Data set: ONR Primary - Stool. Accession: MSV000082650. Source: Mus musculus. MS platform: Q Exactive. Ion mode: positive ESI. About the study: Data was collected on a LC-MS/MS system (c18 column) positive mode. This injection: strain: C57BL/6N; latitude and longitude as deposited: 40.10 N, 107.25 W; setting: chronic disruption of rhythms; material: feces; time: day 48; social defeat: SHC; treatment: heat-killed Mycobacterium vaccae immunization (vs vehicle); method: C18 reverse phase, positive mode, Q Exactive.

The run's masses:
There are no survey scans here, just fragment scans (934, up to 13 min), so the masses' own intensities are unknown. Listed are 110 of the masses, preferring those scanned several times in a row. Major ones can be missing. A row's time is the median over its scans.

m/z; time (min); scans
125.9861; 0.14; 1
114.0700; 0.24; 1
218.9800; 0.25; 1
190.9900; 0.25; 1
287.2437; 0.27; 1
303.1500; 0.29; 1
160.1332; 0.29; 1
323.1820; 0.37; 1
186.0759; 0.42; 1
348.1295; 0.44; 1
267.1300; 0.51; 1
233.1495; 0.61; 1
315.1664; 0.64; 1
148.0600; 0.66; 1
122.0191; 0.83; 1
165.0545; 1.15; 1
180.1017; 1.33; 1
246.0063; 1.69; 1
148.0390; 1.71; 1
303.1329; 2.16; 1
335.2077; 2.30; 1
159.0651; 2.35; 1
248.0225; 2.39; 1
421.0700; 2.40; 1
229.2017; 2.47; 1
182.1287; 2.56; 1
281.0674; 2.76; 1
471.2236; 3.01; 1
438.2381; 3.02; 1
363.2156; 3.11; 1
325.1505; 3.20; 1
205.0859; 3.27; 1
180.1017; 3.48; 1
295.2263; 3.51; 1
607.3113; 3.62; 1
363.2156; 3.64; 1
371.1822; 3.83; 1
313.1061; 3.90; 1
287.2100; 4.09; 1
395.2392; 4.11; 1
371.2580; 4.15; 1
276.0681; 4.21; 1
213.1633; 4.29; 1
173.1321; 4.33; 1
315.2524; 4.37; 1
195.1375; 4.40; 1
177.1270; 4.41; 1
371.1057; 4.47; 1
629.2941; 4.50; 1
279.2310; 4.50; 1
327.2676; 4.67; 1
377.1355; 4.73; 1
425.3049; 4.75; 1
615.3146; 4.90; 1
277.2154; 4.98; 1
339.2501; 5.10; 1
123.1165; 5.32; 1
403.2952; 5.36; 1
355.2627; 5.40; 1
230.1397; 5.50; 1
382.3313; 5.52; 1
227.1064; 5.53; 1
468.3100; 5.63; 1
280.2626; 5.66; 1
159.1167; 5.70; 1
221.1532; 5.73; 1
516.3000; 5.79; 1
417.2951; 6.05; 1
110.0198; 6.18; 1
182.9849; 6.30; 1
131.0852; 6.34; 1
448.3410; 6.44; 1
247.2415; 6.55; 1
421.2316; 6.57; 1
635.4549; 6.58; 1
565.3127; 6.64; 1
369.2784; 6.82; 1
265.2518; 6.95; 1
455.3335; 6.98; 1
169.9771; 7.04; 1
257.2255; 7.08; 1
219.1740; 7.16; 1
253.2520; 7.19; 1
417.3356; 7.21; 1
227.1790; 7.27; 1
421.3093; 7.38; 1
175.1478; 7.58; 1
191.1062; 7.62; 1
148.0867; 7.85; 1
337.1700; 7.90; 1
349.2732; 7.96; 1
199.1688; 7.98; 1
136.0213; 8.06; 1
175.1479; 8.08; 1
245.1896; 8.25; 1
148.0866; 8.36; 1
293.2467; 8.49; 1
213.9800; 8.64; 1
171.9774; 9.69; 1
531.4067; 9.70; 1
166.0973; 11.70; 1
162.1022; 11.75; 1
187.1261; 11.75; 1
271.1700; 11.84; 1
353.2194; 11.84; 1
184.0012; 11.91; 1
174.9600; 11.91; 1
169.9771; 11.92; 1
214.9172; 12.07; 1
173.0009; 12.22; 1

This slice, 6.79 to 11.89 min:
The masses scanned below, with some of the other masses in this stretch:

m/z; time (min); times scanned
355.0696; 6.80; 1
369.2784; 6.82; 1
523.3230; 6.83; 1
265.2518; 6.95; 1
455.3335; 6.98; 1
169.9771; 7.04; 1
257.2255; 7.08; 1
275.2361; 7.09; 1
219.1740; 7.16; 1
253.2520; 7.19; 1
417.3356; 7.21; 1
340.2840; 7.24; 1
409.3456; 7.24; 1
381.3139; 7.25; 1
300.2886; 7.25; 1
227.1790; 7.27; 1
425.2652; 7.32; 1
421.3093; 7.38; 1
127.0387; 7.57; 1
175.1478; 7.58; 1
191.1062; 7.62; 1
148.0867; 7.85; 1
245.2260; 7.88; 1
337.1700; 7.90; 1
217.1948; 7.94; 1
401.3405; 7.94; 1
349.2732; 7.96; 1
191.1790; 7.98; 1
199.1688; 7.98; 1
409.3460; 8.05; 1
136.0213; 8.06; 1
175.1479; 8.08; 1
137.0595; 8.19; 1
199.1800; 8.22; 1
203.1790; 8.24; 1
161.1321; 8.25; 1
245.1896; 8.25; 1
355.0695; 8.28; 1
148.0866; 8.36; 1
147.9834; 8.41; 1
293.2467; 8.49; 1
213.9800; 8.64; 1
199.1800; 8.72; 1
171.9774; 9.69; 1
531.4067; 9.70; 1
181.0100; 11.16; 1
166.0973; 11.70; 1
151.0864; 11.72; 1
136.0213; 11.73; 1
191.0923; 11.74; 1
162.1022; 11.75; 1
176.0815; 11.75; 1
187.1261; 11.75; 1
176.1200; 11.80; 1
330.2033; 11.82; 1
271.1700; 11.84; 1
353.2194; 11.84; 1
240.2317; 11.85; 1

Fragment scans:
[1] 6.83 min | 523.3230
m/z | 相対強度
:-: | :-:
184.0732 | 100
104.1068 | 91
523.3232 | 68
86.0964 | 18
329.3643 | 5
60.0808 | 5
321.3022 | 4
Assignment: By mass alone: 104.1068 C5H14NO+, 86.0964 C5H12N+. Often a marker: 104.1068 (choline); isomers are possible. No formula scored well. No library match.

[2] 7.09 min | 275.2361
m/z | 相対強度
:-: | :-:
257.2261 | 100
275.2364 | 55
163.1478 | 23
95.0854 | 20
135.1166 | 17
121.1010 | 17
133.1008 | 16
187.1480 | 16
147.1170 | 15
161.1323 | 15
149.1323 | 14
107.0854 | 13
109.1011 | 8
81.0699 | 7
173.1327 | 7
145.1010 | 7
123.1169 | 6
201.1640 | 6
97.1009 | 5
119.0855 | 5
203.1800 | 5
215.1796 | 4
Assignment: Composition C19H31O+; not identified further.

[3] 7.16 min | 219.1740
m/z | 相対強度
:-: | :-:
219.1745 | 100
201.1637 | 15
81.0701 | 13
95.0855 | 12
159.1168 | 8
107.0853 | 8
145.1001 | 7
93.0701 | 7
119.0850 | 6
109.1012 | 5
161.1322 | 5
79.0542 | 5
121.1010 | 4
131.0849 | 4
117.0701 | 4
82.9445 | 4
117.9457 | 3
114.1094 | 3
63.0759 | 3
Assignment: Assigned ions: 201.1637 C15H21+, 81.0701 C6H9+. Composition C15H23O+; not identified further.

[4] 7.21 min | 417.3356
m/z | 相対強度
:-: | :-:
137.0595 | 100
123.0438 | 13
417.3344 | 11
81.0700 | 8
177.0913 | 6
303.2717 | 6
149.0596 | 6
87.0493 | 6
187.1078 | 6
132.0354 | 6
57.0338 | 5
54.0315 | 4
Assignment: Composition C27H45O3+; not identified further.
Structure candidates, most likely first:
[16]-Gingerol, CCCCCCCCCCCCCCCC(O)CC(=O)CCc1ccc(O)c(OC)c1 as [M+H-H2O]+, p=0.09
CC(=O)Oc1ccc2c(c1)C(C)C(CCCC(C)CCCC(C)CCCC(C)C)O2 as [M+H]+, p=0.07
something else, p=0.84

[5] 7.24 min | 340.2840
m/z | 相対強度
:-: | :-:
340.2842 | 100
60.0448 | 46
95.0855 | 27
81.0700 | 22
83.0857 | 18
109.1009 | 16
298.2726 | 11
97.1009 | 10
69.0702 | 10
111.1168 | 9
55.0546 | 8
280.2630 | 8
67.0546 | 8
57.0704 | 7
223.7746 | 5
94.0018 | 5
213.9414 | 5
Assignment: Composition C20H38NO3+; not identified further.

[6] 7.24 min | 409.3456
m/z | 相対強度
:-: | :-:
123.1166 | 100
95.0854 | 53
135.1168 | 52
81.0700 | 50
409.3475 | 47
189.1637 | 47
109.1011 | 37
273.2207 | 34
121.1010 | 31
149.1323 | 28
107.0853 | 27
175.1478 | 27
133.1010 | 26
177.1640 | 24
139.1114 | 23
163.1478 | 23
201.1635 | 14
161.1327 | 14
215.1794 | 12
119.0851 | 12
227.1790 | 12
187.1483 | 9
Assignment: Assigned ions: 135.1168 C10H15+, 123.1166 C9H15+, 95.0854 C7H11+, 81.0700 C6H9+. Composition C29H45O+; not identified further.

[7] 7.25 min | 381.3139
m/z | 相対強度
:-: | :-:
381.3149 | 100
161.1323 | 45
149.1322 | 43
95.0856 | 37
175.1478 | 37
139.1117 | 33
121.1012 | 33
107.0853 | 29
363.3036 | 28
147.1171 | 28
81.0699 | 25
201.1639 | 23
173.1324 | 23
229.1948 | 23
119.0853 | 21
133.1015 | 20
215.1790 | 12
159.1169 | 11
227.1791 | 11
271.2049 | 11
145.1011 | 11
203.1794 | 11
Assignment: Composition C27H41O+; not identified further.

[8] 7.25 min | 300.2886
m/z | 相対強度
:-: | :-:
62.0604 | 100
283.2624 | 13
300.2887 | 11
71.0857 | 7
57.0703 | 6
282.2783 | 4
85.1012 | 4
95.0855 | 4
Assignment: The precursor loses H3N (ammonia) to 283.2624, H2O (water) to 282.2783. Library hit: Palmitoylethanolamide; C18H37NO2; [M+H]+; CCCCCCCCCCCCCCCC(=O)NCCO. The spectrum does not place double bonds or branches.

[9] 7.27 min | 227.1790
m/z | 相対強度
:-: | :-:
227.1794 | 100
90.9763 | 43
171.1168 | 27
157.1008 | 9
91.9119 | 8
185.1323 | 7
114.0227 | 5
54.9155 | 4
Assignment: Precursor loses C3H6 to 185.1323, C4H8 to 171.1168. Composition C17H23+; not identified further. This scan alone may not settle the call.

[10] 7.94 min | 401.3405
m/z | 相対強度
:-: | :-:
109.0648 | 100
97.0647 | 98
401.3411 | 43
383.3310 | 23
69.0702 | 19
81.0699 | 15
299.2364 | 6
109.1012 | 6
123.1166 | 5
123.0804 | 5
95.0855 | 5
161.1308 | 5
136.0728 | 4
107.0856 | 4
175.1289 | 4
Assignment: Composition C27H45O2+; not identified further.

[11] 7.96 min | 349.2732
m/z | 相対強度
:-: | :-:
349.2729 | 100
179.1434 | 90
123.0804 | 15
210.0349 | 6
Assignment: Fragments: 179.1434 C12H19O+, 123.0804 C8H11O+. Composition C22H37O3+; not identified further.

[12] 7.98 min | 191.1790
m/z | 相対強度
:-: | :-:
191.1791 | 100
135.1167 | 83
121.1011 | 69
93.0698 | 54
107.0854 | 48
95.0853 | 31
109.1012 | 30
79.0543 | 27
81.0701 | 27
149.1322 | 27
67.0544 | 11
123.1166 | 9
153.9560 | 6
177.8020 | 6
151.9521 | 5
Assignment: Composition C14H23+; not identified further.

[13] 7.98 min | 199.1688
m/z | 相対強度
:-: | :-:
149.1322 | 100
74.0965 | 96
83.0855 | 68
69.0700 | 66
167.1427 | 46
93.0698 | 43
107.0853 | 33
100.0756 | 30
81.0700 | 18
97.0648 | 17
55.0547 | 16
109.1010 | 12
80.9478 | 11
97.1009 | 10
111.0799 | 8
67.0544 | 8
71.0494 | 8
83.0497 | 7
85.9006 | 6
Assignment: Peaks explained: 167.1427 C11H19O+, 149.1322 C11H17+, 83.0855 C6H11+, 69.0700 C5H9+. Composition C12H23O2+; not identified further.

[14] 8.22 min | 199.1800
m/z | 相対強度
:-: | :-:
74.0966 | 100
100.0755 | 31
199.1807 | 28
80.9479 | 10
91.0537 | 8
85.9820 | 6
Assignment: Ion C11H23N2O+, likely [M+H]+ of C11H22N2O; structure open.
Structure candidates for C11H22N2O [M+H]+, most likely first:
3-cyclohexyl-1,1-diethylurea, CCN(CC)C(=O)NC1CCCCC1, p=0.27
something else, p=0.73

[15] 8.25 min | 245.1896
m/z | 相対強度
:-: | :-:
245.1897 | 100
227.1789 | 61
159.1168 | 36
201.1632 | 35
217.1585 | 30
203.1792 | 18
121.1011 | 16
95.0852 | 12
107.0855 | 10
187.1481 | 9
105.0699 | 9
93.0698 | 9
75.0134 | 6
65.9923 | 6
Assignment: Composition C17H25O+; not identified further.

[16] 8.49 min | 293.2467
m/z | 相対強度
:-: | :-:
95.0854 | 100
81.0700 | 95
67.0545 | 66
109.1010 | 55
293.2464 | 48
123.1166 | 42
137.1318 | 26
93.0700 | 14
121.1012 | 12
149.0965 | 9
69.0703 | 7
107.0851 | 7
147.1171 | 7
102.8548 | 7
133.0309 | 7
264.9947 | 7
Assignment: Composition C19H33O2+; not identified further.

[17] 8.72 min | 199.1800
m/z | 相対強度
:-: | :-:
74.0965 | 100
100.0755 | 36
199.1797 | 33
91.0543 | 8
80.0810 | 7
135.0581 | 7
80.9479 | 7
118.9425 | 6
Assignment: Ion C11H23N2O+, likely [M+H]+ of C11H22N2O; structure open.
Structure candidates for C11H22N2O [M+H]+, most likely first:
3-cyclohexyl-1,1-diethylurea, CCN(CC)C(=O)NC1CCCCC1, p=0.27
something else, p=0.73

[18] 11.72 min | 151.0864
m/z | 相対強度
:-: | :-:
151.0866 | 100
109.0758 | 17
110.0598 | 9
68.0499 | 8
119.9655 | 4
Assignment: Composition C8H11N2O+; not identified further.

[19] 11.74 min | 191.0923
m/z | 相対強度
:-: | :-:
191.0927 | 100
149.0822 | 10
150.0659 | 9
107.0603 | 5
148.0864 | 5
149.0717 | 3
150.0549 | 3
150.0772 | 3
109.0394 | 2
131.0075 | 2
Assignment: Assigned ions: 150.0659 C7H8N3O+, 149.0822 C7H9N4+, 148.0864 C8H10N3+, 107.0603 C6H7N2+. Composition C9H11N4O+; not identified further.

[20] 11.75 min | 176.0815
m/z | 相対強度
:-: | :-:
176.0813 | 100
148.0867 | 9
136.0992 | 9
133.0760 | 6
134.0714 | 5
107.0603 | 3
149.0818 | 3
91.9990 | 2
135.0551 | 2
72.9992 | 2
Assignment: Composition C9H10N3O+; not identified further.

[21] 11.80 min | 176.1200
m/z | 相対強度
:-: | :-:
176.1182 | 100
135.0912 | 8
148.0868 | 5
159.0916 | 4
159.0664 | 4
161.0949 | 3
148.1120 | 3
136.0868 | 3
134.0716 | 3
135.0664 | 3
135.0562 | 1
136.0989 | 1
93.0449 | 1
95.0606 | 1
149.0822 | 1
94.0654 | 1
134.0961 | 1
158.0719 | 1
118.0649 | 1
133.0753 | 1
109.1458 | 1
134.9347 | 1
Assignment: Composition C10H14N3+; not identified further.

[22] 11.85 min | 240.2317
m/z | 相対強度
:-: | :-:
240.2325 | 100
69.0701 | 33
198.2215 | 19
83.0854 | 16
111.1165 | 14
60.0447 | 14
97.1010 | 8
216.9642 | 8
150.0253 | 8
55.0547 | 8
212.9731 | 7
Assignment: Fragments: 198.2215 C13H28N+, 111.1165 C8H15+, 97.1010 C7H13+, 83.0854 C6H11+, 69.0701 C5H9+, 60.0447 C2H6NO+. Composition C15H30NO+; not identified further.

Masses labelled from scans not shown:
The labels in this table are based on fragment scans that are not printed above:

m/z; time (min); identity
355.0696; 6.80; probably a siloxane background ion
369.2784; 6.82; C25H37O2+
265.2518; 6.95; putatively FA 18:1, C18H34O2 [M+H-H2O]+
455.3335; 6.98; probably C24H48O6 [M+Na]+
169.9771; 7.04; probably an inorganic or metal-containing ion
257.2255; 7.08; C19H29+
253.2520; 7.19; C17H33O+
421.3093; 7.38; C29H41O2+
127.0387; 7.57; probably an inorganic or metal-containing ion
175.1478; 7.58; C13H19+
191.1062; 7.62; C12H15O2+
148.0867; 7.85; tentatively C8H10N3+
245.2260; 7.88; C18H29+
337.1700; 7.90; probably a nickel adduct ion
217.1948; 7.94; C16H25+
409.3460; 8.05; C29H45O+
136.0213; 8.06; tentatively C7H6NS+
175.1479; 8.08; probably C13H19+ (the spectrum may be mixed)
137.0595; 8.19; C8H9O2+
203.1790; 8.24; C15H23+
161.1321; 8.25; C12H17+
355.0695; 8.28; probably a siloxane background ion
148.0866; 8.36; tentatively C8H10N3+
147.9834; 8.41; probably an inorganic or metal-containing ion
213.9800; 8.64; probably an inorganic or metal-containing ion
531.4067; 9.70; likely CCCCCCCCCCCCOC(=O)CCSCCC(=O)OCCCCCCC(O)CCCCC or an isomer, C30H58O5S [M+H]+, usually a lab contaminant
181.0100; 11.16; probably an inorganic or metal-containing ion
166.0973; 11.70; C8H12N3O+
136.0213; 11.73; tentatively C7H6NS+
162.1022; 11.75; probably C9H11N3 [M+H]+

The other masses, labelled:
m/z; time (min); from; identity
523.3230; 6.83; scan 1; unassigned
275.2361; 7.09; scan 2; C19H31O+
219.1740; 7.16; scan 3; C15H23O+
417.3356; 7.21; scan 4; C27H45O3+
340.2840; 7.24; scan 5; C20H38NO3+
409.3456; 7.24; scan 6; C29H45O+
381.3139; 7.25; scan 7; C27H41O+
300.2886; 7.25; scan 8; putatively Palmitoylethanolamide or an isomer, C18H37NO2 [M+H]+
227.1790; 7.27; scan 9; probably C17H23+
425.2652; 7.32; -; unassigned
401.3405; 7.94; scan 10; C27H45O2+
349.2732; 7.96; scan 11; C22H37O3+
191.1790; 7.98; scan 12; C14H23+
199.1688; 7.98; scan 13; C12H23O2+
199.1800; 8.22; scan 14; probably C11H22N2O [M+H]+
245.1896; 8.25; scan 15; C17H25O+
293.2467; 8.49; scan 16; C19H33O2+
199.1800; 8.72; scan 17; probably C11H22N2O [M+H]+
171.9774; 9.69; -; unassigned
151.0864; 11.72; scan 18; C8H11N2O+
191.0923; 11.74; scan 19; C9H11N4O+
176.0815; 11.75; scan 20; C9H10N3O+
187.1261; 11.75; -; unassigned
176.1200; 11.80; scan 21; C10H14N3+
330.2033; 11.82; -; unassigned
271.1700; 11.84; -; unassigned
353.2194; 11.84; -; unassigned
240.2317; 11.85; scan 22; C15H30NO+